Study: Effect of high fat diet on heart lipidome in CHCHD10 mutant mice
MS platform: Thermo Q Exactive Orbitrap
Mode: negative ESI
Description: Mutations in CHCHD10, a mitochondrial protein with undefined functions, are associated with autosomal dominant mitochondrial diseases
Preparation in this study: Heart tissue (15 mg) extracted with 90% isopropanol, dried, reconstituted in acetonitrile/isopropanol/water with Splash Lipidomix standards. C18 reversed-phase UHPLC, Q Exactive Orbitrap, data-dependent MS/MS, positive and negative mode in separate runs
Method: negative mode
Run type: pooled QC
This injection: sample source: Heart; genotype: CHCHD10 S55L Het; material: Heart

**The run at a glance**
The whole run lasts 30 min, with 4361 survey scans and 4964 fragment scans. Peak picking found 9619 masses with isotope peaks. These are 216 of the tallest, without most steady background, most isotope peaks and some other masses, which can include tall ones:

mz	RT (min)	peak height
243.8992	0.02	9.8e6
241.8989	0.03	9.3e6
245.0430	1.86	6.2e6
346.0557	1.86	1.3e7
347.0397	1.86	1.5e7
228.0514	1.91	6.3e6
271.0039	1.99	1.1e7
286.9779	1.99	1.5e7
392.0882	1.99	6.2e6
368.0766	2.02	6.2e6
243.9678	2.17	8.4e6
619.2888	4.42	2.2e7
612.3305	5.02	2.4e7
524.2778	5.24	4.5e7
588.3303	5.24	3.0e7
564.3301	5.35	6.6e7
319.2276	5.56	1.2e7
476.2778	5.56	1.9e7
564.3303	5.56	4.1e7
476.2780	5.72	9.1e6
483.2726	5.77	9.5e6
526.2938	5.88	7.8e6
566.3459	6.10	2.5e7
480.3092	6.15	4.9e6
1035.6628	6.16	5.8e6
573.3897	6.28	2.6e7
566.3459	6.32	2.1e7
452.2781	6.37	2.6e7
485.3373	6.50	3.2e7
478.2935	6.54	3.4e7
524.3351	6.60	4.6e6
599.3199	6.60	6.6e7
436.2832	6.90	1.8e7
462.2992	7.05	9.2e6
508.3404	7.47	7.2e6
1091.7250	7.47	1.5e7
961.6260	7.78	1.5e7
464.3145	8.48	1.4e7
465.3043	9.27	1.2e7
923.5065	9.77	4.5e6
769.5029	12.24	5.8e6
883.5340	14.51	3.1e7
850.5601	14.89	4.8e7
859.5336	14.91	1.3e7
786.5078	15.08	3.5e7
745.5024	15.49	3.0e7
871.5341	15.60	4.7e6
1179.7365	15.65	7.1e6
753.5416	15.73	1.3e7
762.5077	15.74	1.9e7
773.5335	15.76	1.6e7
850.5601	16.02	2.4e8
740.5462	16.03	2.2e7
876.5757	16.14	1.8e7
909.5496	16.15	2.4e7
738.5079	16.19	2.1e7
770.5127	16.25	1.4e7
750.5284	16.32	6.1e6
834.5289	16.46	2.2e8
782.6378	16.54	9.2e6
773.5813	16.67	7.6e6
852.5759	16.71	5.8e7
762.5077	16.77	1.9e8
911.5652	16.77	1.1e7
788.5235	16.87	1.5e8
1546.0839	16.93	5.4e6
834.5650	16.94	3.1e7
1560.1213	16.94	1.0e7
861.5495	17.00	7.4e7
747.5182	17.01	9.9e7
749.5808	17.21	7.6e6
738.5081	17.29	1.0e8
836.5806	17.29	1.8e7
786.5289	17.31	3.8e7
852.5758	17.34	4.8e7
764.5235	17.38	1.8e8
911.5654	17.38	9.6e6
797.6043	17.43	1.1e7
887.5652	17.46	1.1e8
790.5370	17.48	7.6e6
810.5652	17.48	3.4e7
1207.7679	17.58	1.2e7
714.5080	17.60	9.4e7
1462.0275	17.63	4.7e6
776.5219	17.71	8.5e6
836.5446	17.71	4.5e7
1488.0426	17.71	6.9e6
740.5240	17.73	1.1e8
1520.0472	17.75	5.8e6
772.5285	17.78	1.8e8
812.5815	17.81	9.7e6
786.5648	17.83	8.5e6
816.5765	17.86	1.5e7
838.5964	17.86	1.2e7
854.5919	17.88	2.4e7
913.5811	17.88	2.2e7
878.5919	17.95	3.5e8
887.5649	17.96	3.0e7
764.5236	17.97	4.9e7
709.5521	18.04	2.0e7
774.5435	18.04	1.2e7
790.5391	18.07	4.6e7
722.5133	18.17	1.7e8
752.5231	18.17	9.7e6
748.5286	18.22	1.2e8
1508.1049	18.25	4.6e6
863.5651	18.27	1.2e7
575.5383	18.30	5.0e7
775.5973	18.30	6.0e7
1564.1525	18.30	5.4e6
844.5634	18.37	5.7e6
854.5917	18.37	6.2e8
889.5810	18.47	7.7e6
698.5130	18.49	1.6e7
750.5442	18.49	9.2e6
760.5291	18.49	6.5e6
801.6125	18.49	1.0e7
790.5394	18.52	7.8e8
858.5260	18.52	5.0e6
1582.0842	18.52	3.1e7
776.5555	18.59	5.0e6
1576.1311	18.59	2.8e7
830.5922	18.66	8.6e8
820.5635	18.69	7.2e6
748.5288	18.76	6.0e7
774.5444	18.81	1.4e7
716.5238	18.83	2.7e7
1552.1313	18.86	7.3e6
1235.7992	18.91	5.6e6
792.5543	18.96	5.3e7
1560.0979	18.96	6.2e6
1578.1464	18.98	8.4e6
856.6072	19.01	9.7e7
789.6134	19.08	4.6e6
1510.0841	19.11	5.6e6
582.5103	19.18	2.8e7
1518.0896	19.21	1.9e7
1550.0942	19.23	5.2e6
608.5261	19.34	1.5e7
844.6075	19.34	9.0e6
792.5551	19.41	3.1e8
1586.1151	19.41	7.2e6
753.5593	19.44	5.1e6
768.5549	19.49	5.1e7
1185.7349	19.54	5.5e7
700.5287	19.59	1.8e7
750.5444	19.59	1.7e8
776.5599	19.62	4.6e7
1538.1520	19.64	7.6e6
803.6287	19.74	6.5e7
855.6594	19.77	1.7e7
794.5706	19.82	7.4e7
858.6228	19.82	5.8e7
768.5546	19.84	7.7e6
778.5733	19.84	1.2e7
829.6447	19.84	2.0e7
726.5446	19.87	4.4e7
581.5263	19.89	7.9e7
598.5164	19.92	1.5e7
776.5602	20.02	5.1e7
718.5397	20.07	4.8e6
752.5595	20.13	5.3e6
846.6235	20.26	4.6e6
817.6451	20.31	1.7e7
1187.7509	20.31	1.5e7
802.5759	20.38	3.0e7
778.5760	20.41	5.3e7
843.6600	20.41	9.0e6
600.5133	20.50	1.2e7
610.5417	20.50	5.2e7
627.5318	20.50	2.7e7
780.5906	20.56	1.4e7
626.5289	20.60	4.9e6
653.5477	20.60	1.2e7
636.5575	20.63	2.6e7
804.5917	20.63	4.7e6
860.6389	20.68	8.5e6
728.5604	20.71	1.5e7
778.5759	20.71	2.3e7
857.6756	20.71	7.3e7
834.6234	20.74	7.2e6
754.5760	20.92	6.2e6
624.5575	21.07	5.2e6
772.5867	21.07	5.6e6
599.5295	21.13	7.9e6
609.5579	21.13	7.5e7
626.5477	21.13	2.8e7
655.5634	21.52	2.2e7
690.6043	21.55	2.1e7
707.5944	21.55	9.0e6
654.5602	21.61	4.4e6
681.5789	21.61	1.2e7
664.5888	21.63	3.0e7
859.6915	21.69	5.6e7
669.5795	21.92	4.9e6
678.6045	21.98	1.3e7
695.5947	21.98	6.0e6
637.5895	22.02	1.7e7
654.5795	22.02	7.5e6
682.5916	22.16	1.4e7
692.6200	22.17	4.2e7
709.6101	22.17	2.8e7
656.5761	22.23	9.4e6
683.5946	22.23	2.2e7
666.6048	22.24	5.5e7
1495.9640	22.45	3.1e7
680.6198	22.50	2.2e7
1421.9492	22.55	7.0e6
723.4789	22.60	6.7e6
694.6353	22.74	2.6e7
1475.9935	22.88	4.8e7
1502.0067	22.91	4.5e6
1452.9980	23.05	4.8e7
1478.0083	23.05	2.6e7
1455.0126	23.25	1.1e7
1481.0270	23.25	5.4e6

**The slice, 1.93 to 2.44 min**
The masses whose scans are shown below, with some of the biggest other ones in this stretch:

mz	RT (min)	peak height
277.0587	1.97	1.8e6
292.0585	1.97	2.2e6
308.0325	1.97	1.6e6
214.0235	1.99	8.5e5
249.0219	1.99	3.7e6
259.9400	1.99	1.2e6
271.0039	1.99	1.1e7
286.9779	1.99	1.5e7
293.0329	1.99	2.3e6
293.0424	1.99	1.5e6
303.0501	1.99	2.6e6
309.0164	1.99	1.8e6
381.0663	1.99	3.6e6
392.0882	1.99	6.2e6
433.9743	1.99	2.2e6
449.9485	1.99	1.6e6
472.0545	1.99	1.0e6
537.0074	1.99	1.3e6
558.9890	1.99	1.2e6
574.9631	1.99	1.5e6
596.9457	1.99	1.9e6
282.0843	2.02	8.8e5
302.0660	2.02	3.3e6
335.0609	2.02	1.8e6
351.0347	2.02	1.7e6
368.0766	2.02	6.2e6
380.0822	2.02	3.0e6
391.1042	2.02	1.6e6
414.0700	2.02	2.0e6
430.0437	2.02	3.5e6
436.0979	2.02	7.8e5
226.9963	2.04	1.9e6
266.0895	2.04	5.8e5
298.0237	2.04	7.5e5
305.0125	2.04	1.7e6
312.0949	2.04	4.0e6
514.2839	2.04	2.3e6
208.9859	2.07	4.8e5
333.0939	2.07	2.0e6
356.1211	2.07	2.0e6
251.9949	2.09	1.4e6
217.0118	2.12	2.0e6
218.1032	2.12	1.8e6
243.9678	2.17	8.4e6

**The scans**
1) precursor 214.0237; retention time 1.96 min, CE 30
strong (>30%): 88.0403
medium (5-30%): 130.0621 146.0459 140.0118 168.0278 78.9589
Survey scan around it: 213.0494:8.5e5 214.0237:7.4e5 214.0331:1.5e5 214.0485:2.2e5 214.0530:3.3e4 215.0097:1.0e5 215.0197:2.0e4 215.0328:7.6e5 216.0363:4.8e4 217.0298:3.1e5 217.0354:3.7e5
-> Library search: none. Candidate ion formulas, none certain: C3H9N3O6P-, score 0.18.

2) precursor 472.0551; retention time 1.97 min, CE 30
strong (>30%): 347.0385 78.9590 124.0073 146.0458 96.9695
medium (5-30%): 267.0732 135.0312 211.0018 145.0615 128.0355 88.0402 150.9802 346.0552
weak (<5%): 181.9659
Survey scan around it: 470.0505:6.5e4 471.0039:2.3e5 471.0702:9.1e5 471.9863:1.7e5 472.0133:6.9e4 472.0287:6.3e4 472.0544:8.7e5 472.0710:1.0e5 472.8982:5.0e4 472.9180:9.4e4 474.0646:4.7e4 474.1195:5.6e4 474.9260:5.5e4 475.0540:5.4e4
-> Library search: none. Formula: undetermined.

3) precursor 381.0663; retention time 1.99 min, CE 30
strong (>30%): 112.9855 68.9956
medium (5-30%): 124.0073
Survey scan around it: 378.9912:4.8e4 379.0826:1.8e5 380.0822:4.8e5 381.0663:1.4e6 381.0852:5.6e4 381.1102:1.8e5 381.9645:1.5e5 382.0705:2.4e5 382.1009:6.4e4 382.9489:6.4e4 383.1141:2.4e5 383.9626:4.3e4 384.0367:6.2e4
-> Composition C12H12F3N4O7-; not identified further. Another ion of the same compound would help confirm this.
Peak assignments: 68.9956 CF3- | 112.9855 C2F3O2-

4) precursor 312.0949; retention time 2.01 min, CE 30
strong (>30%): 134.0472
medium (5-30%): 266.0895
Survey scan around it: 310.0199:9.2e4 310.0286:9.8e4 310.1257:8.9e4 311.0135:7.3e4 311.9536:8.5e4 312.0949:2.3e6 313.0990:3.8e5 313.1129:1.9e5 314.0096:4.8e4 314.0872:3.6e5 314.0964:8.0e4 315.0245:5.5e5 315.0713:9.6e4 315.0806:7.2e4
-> Composition C11H14N5O6-; not identified further.
Peak assignments: 134.0472 C5H4N5- | 266.0895 C10H12N5O4- (loss of CH2O2)

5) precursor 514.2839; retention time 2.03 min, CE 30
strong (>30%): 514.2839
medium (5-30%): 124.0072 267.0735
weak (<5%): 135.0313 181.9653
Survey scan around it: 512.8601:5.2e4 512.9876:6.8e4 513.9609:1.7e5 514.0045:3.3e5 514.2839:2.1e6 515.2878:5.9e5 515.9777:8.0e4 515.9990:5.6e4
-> Likely formula C26H45NO7S ([M-H]-, ion C26H44NO7S-). This scan alone may not settle the call.
Peak assignments: 124.0072 C2H6NO3S- | 514.2839 precursor
Candidates for C26H45NO7S [M-H]-, with the chance of each: CC(CCC(=O)NCCS(=O)(=O)O)C1CCC2C3(O)CCC4CC(O)CCC4(C)C3CC(O)C12C: 0.10 | taurohyocholic acid, CC(CCC(=O)NCCS(=O)(=O)O)C1CCC2C3C(O)C(O)C4CC(O)CCC4(C)C3CCC12C: 0.05 | CC(CCC(=O)NCCS(=O)(=O)O)C1CCC2C3CC(O)C4CC(O)CCC4(C)C3CC(O)C12C: 0.05 | none of these: 0.80

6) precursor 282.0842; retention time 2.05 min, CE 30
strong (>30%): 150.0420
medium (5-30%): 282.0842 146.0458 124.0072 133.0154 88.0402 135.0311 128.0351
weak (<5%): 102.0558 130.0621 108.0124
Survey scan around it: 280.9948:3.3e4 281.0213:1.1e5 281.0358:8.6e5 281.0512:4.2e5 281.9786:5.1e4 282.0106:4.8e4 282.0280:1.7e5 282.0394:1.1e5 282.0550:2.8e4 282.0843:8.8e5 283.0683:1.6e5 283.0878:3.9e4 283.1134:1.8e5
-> [M-H]- of C10H13N5O5, probably Guanosine, Nc1nc2c(ncn2C2OC(CO)C(O)C2O)c(=O)[nH]1.
Peak assignments: 88.0402 C3H6NO2- | 102.0558 C4H8NO2- | 128.0351 C5H6NO3- | 130.0621 C4H8N3O2- | 135.0311 C5H3N4O- | 146.0458 C5H8NO4- | 150.0420 C5H4N5O- from *n1cnc2c(=O)[nH]c(N)nc21 | 282.0842 precursor
Candidates for C10H13N5O5 [M-H]-, with the chance of each: Guanosine, Nc1nc2c(ncn2C2OC(CO)C(O)C2O)c(=O)[nH]1: 0.77 | none of these: 0.23

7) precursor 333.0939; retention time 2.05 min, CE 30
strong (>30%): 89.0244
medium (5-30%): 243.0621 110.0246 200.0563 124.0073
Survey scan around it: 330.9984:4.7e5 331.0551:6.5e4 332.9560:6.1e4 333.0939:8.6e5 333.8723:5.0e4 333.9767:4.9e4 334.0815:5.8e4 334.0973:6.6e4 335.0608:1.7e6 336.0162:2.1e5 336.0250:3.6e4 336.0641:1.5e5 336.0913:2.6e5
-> Best ion formula, uncertain: C12H17N2O9-.
Peak assignments: 89.0244 C3H5O3- | 110.0246 C5H4NO2- | 200.0563 C8H10NO5- | 243.0621 C9H11N2O6- (loss of C3H6O3)

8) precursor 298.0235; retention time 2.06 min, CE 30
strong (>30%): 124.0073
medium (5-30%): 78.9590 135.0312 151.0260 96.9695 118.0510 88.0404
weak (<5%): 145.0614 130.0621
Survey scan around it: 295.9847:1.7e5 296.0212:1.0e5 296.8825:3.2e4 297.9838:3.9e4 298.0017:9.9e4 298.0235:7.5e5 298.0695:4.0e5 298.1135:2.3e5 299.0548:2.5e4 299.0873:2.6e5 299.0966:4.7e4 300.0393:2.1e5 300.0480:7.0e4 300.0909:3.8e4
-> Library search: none. Candidate ion formulas, none certain: C10H9N3O6P-, score 0.19. The spectrum may be mixed.

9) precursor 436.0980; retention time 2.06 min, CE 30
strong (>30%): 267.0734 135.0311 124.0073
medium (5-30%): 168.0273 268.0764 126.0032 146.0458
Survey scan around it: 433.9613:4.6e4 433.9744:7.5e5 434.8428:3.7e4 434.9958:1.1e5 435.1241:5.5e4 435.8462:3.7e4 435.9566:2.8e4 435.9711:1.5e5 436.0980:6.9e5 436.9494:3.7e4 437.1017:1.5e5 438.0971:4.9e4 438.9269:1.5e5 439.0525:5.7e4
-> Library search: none. Formula: undetermined.

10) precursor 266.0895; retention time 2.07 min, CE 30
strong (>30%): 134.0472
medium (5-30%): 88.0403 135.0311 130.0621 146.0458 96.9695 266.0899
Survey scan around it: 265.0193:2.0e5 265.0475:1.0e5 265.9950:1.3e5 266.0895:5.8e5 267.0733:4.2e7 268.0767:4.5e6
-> Comes out with scan 4, and together they fit one molecule, C10H13N5O4, as [M+HCOO]- there and [M-H]- here. Tentatively Adenosine, Nc1ncnc2c1ncn2C1OC(CO)C(O)C1O or a related isomer (C10H13N5O4, [M-H]-).
Peak assignments: 88.0403 C3H6NO2- | 130.0621 C4H8N3O2- | 134.0472 C5H4N5- | 135.0311 C5H3N4O- | 146.0458 C5H8NO4- | 266.0899 precursor
Candidates for C10H13N5O4 [M-H]-, with the chance of each: Adenosine, Nc1ncnc2c1ncn2C1OC(CO)C(O)C1O: 0.23 | 4-(6-aminopurin-9-yl)-2-(hydroxymethyl)oxolane-3,4-diol, Nc1ncnc2c1ncn2C1(O)COC(CO)C1O: 0.06 | 2-(6-aminopurin-9-yl)-5-(hydroxymethyl)oxolane-2,4-diol, Nc1ncnc2c1ncn2C1(O)CC(O)C(CO)O1: 0.03 | none of these: 0.68

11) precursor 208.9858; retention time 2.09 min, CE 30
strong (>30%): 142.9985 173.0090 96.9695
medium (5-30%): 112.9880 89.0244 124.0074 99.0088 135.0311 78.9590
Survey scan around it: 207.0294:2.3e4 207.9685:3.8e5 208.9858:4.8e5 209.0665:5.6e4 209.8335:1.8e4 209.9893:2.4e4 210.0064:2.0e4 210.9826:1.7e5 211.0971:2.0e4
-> [M+Cl]- of C6H6O6, probably Dehydroascorbic acid, O=C1OC(C(O)CO)C(=O)C1=O.
Peak assignments: 78.9590 CClO2- | 89.0244 C3H5O3- | 96.9695 CH2ClO3- | 99.0088 C4H3O3- | 112.9880 C4HO4- from *C1OC(=O)C(=O)C1=O | 142.9985 C5H3O5- from *C(O)C1OC(=O)C(=O)C1=O | 173.0090 C6H5O6- (loss of HCl)
Candidates for C6H6O6 [M+Cl]-, with the chance of each: Dehydroascorbic acid, O=C1OC(C(O)CO)C(=O)C1=O: 0.76 | none of these: 0.24

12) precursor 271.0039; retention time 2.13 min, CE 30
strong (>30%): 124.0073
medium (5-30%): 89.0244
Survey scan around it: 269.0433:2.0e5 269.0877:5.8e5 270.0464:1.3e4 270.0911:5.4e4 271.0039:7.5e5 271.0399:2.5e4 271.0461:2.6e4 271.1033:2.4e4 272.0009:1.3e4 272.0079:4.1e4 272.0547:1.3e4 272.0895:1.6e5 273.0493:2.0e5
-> Best ion formula, uncertain: C4H12N2NaO6S2-. Another ion of the same compound would help confirm this.
Peak assignments: 89.0244 C3H5O3- | 124.0073 C2H6NO3S-

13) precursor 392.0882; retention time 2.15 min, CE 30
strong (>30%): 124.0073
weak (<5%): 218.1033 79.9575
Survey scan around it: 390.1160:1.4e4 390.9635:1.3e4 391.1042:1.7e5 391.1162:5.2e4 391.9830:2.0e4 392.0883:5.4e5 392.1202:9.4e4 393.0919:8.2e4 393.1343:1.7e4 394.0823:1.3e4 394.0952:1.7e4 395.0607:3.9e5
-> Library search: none. Formula: undetermined.

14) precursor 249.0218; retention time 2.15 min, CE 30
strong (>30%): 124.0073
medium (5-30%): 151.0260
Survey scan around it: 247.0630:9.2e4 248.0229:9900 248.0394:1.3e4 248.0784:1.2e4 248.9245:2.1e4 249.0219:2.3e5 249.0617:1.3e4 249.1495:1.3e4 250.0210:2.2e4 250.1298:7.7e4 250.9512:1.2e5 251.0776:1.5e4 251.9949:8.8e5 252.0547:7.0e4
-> Best ion formula, uncertain: C4H13N2O6S2-. This scan alone may not settle the call.
Peak assignments: 124.0073 C2H6NO3S-

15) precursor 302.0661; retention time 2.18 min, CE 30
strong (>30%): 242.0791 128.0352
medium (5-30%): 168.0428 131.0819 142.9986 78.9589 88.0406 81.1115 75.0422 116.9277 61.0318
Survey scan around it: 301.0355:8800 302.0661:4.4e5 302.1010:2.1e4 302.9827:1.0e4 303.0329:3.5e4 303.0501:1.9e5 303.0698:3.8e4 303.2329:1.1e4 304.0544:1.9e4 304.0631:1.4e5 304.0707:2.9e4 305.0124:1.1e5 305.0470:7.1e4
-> Elutes with scan 10, and together they fit one molecule, C10H13N5O4, as [M-H]- there and [M+Cl]- here. That would make the ion C10H13ClN5O4-.

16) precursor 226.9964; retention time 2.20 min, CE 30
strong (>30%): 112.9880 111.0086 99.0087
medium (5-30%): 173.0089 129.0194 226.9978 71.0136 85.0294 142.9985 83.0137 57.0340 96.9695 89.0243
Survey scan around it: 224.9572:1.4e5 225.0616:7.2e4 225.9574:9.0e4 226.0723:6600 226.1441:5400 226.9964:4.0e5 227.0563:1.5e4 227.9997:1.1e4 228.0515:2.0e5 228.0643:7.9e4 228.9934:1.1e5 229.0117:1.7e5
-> Likely formula C6H9ClO7 ([M-H]-, ion C6H8ClO7-).
Peak assignments: 57.0340 C3H5O- | 71.0136 C3H3O2- | 83.0137 C4H3O2- | 85.0294 C4H5O2- | 89.0243 C3H5O3- | 96.9695 CH2ClO3- | 99.0087 C4H3O3- | 111.0086 C5H3O3- | 112.9880 C4HO4- | 129.0194 C5H5O4- (loss of CH3ClO3) | 142.9985 C5H3O5- | 173.0089 C6H5O6- | 226.9978 precursor
Candidates, with the chance of each: O=C1OC(C(O)CO)C2(O)OC12O as [M+Cl]-: 0.08 | 5-[(1S)-1,2-dihydroxyethyl]-4-hydroperoxyoxolane-2,3-dione, O=C1OC(C(O)CO)C(OO)C1=O as [M+Cl]-: 0.07 | 5-[(1S)-1,2-dihydroxyethyl]-3,3-dihydroxyoxolane-2,4-dione, O=C1OC(C(O)CO)C(=O)C1(O)O as [M+Cl]-: 0.06 | O=C(O)C(O)C(O)C(Cl)C(O)C(=O)O as [M-H]- (in silico): 0.04 | none of these: 0.75

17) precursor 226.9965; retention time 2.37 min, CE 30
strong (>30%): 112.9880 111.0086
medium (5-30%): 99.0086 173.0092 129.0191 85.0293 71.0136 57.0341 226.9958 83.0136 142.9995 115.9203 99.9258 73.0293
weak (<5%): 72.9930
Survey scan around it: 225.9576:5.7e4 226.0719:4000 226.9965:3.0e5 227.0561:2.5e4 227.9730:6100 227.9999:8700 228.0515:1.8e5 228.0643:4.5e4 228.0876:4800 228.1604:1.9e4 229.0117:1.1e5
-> Likely formula C6H9ClO7 ([M-H]-, ion C6H8ClO7-).
Peak assignments: 57.0341 C3H5O- | 71.0136 C3H3O2- | 72.9930 C2HO3- | 73.0293 C3H5O2- | 83.0136 C4H3O2- | 85.0293 C4H5O2- | 99.0086 C4H3O3- | 111.0086 C5H3O3- | 112.9880 C4HO4- | 129.0191 C5H5O4- (loss of CH3ClO3) | 142.9995 C5H3O5- | 173.0092 C6H5O6- | 226.9958 precursor
Candidates, with the chance of each: O=C1OC(C(O)CO)C2(O)OC12O as [M+Cl]-: 0.08 | 5-[(1S)-1,2-dihydroxyethyl]-4-hydroperoxyoxolane-2,3-dione, O=C1OC(C(O)CO)C(OO)C1=O as [M+Cl]-: 0.07 | 5-[(1S)-1,2-dihydroxyethyl]-3,3-dihydroxyoxolane-2,4-dione, O=C1OC(C(O)CO)C(=O)C1(O)O as [M+Cl]-: 0.06 | O=C(O)C(O)C(O)C(Cl)C(O)C(=O)O as [M-H]- (in silico): 0.04 | none of these: 0.75

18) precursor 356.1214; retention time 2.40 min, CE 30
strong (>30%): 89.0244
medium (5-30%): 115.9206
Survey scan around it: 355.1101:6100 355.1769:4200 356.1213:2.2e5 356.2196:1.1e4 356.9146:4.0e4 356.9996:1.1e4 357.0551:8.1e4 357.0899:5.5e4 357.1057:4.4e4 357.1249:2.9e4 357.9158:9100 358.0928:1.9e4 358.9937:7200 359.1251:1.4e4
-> Best ion formula, uncertain: C13H18N5O7-.
Peak assignments: 89.0244 C3H5O3-
Candidates for C11H15N5O5 [M+CH3COO]-, with the chance of each: 7-Methylguanosine, C[n+]1cn(C2OC(CO)C(O)C2O)c2nc(N)[n-]c(=O)c21: 0.27 | none of these: 0.73

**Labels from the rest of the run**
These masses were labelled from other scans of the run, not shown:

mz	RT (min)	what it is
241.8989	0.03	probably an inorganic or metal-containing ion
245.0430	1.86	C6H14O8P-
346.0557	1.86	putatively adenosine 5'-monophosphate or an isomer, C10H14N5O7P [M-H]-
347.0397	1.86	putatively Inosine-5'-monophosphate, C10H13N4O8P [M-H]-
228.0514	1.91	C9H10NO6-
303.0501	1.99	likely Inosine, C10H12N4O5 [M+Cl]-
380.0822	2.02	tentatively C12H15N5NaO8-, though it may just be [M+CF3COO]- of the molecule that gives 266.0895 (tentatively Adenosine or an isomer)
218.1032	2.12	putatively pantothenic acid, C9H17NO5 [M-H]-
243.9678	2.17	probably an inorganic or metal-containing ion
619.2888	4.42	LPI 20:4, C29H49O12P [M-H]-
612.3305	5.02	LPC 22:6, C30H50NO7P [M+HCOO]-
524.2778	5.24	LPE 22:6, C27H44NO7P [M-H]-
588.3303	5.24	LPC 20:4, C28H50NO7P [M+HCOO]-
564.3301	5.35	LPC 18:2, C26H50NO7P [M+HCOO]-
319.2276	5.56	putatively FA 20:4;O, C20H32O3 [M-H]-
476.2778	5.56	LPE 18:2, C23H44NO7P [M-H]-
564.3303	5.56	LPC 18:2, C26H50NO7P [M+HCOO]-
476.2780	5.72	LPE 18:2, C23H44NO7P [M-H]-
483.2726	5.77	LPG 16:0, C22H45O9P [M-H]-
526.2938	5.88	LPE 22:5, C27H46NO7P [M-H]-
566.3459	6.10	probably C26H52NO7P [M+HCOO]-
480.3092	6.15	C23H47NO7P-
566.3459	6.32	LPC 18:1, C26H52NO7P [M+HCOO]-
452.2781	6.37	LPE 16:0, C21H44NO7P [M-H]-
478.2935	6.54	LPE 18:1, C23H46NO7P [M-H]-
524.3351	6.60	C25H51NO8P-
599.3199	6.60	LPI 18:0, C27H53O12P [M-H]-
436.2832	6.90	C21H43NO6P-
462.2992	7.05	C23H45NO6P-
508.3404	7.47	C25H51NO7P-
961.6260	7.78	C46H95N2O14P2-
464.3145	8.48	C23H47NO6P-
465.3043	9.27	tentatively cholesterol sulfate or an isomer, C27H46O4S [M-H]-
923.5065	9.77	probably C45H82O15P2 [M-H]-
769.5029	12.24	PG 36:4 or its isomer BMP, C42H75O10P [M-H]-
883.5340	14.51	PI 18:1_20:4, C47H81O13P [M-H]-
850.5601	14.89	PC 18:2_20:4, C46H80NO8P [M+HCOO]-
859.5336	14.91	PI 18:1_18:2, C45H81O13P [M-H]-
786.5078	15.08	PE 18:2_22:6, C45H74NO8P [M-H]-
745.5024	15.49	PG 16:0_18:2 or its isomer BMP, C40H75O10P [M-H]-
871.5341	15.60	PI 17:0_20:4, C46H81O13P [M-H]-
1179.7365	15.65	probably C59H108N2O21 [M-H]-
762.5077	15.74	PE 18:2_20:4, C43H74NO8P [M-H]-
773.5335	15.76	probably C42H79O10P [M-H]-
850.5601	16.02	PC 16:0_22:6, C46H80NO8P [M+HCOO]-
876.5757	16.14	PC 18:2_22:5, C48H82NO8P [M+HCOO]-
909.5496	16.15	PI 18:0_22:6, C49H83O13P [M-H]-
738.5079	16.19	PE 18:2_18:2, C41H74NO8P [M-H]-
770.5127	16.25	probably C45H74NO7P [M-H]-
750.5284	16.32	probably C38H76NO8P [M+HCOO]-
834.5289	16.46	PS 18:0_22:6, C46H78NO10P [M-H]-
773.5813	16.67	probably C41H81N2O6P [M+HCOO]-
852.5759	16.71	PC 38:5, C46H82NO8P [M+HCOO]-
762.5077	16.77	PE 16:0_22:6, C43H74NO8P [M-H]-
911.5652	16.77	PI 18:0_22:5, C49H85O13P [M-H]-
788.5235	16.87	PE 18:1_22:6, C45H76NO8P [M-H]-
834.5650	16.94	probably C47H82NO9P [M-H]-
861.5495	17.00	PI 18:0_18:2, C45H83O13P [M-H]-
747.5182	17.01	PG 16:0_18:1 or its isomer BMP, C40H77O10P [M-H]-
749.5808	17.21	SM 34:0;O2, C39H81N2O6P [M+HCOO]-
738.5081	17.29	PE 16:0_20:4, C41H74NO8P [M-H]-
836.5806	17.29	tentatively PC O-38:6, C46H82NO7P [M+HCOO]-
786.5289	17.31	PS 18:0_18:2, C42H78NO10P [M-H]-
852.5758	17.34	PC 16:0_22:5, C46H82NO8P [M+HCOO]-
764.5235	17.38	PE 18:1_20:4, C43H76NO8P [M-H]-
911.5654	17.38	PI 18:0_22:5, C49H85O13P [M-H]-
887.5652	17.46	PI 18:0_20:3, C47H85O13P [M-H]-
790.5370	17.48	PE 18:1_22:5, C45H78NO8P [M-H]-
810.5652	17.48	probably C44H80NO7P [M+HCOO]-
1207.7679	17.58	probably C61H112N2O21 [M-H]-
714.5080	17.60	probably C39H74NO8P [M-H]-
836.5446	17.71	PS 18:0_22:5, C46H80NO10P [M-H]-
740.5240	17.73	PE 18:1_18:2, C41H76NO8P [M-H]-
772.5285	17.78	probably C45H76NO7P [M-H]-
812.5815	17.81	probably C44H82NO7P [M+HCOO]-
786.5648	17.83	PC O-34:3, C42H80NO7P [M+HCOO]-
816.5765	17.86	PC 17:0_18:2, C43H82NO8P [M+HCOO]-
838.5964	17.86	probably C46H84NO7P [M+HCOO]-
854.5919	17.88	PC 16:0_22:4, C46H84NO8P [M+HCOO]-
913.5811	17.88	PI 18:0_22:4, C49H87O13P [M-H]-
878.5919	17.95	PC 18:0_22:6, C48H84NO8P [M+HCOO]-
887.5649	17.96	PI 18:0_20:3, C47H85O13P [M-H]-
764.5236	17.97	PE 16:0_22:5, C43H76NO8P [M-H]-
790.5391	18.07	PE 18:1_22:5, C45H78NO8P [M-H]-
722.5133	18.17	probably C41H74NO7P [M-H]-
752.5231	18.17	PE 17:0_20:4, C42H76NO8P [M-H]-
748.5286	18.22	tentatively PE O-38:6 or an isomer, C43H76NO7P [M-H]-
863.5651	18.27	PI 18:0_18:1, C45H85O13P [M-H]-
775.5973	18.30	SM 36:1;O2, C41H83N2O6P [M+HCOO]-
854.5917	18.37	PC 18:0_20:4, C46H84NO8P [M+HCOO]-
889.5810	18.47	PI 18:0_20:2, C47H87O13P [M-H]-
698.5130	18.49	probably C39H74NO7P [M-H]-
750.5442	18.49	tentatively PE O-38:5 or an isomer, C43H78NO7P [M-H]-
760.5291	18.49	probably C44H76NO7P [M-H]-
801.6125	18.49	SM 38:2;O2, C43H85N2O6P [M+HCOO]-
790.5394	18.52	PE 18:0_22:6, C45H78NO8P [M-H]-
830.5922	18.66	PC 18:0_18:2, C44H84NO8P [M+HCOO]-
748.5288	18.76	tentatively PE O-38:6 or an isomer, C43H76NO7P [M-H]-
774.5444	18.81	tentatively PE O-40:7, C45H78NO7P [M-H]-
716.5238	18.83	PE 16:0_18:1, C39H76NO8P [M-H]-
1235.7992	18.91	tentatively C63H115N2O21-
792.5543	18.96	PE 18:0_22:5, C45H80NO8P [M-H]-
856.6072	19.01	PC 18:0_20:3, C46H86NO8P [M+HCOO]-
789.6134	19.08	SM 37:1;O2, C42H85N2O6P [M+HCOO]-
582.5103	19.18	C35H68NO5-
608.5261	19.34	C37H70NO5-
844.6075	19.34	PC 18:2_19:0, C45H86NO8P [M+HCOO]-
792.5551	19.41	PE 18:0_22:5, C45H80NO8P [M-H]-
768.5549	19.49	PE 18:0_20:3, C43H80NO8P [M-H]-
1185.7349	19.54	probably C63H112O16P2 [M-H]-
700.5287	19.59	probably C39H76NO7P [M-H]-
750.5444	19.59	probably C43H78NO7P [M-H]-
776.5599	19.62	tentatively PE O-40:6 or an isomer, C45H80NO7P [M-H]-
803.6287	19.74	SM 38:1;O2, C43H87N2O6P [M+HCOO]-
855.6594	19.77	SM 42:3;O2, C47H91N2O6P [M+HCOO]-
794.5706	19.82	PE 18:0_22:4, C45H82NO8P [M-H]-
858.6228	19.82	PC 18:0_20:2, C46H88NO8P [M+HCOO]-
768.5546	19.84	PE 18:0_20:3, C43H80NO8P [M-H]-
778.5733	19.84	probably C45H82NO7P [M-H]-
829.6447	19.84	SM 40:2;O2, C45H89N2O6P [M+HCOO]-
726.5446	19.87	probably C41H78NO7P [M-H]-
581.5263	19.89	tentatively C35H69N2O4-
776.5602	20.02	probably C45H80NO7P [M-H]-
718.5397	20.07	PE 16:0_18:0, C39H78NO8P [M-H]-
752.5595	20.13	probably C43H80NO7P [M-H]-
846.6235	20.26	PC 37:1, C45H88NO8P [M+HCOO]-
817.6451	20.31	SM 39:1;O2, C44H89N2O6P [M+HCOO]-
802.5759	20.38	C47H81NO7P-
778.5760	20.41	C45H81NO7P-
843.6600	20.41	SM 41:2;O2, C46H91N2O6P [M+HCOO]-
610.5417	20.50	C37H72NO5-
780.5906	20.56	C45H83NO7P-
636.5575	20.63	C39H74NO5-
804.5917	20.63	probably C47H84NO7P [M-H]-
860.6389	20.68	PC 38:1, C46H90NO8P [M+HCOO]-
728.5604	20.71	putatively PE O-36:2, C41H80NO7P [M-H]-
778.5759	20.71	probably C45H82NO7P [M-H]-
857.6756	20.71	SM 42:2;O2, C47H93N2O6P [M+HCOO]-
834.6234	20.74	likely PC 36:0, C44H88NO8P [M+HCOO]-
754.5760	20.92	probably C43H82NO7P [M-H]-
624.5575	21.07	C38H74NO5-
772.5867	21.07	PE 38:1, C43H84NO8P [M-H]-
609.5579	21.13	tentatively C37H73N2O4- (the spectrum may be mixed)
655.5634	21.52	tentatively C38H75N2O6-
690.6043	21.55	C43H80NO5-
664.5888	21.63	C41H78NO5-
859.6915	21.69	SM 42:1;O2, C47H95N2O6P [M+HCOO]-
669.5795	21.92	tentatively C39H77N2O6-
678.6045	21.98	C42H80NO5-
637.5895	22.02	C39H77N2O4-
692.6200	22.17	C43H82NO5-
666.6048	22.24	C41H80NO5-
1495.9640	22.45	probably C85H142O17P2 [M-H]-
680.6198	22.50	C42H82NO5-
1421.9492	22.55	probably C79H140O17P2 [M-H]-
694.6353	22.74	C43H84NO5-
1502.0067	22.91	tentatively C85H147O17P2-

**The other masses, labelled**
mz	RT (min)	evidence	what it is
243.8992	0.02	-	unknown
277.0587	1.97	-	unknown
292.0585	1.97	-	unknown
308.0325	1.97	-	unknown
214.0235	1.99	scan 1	unknown
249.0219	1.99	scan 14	tentatively C4H13N2O6S2-
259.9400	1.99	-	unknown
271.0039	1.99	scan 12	tentatively C4H12N2NaO6S2-
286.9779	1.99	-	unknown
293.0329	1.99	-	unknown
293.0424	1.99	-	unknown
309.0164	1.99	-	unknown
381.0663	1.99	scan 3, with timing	probably [M+CF3COO]- of the molecule that gives 303.0501 (likely Inosine)
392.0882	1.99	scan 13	unknown
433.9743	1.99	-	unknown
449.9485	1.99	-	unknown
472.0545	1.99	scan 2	unknown
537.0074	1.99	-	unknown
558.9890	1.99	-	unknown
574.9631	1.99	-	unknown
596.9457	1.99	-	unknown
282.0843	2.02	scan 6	likely Guanosine, C10H13N5O5 [M-H]-
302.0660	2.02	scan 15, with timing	probably [M+Cl]- of the molecule that gives 266.0895 (tentatively Adenosine or an isomer)
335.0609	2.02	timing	probably [M-H+HCOONa]- of the molecule that gives 303.0501 (likely Inosine)
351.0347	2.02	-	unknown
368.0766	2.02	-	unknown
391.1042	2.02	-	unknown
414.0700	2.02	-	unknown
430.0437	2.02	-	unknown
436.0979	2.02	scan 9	unknown
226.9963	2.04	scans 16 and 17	probably C6H9ClO7 [M-H]-
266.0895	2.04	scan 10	tentatively Adenosine or an isomer, C10H13N5O4 [M-H]-
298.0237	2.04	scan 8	unknown
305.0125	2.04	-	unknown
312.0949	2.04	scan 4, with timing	probably [M+HCOO]- of the molecule that gives 266.0895 (tentatively Adenosine or an isomer)
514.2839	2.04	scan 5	probably C26H45NO7S [M-H]-
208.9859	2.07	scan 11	likely Dehydroascorbic acid, C6H6O6 [M+Cl]-
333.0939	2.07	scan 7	tentatively C12H17N2O9-
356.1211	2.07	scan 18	tentatively C13H18N5O7-
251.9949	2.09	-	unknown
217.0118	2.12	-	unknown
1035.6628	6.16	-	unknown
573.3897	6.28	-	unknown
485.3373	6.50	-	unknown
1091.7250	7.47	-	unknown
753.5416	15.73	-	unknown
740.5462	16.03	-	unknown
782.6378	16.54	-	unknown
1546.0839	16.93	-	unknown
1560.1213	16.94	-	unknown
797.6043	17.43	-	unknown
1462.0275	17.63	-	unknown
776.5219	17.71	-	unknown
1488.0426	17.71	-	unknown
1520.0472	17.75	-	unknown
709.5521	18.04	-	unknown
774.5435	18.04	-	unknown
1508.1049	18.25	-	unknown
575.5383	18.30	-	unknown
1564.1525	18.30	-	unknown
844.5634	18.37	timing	probably [M+Cl]- of the molecule that gives 854.5917 (PC 18:0_20:4)
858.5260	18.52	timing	probably [M-H+HCOONa]- of the molecule that gives 790.5394 (PE 18:0_22:6)
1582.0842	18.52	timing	probably [2M-H]- of the molecule that gives 790.5394 (PE 18:0_22:6)
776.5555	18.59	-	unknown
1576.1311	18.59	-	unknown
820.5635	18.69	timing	probably [M+Cl]- of the molecule that gives 830.5922 (PC 18:0_18:2)
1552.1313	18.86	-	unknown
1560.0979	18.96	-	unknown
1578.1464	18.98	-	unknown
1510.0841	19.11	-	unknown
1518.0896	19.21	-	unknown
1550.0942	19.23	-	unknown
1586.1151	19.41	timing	probably [2M-H]- of the molecule that gives 792.5551 (PE 18:0_22:5)
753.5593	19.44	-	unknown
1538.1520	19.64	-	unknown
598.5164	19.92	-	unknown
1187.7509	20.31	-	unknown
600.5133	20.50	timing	probably [M+Cl]- of the molecule that gives 610.5417 (C36H71NO3)
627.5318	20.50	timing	probably [M+NO3]- of the molecule that gives 610.5417 (C36H71NO3)
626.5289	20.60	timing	probably [M+Cl]- of the molecule that gives 636.5575 (C38H73NO3)
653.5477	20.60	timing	probably [M+NO3]- of the molecule that gives 636.5575 (C38H73NO3)
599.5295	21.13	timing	probably [M+Cl]- of the molecule that gives 609.5579 (tentatively C36H72N2O2)
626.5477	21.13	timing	probably [M+NO3]- of the molecule that gives 609.5579 (tentatively C36H72N2O2)
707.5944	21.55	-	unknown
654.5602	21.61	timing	probably [M+Cl]- of the molecule that gives 664.5888 (C40H77NO3)
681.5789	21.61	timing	probably [M+NO3]- of the molecule that gives 664.5888 (C40H77NO3)
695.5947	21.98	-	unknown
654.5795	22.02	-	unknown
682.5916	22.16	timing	probably [M+Cl]- of the molecule that gives 692.6200 (C42H81NO3)
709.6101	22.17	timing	probably [M+NO3]- of the molecule that gives 692.6200 (C42H81NO3)
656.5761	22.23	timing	probably [M+Cl]- of the molecule that gives 666.6048 (C40H79NO3)
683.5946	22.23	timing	probably [M+NO3]- of the molecule that gives 666.6048 (C40H79NO3)
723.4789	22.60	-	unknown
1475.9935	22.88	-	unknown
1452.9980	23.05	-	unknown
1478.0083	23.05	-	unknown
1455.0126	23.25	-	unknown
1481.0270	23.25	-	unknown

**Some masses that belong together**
- At 1.99 min, 3 masses probably come from one molecule, likely Inosine (C10H12N4O5): 303.0501 [M+Cl]-, 335.0609 [M-H+HCOONa]- and 381.0663 [M+CF3COO]-.
- At 2.04 min, 3 masses probably come from one molecule, tentatively Adenosine or an isomer (C10H13N5O4): 266.0895 [M-H]-, 312.0949 [M+HCOO]- and 302.0660 [M+Cl]-.
- At 18.37 min, 2 masses probably come from one molecule, PC 18:0_20:4 (C46H84NO8P): 854.5917 [M+HCOO]- and 844.5634 [M+Cl]-.
- At 18.52 min, 3 masses probably come from one molecule, PE 18:0_22:6 (C45H78NO8P): 790.5394 [M-H]-, 858.5260 [M-H+HCOONa]- and 1582.0842 [2M-H]-.
- At 18.66 min, 2 masses probably come from one molecule, PC 18:0_18:2 (C44H84NO8P): 830.5922 [M+HCOO]- and 820.5635 [M+Cl]-.
- At 19.41 min, 2 masses probably come from one molecule, PE 18:0_22:5 (C45H80NO8P): 792.5551 [M-H]- and 1586.1151 [2M-H]-.
- At 20.50 min, 3 masses probably come from one molecule, C36H71NO3: 610.5417 [M+HCOO]-, 600.5133 [M+Cl]- and 627.5318 [M+NO3]-.
- At 20.63 min, 3 masses probably come from one molecule, C38H73NO3: 636.5575 [M+HCOO]-, 626.5289 [M+Cl]- and 653.5477 [M+NO3]-.
- At 21.13 min, 3 masses probably come from one molecule, C36H72N2O2: 609.5579 [M+HCOO]-, 599.5295 [M+Cl]- and 626.5477 [M+NO3]-.
- At 21.63 min, 3 masses probably come from one molecule, C40H77NO3: 664.5888 [M+HCOO]-, 654.5602 [M+Cl]- and 681.5789 [M+NO3]-.
- At 22.17 min, 3 masses probably come from one molecule, C42H81NO3: 692.6200 [M+HCOO]-, 682.5916 [M+Cl]- and 709.6101 [M+NO3]-.
- At 22.24 min, 3 masses probably come from one molecule, C40H79NO3: 666.6048 [M+HCOO]-, 656.5761 [M+Cl]- and 683.5946 [M+NO3]-.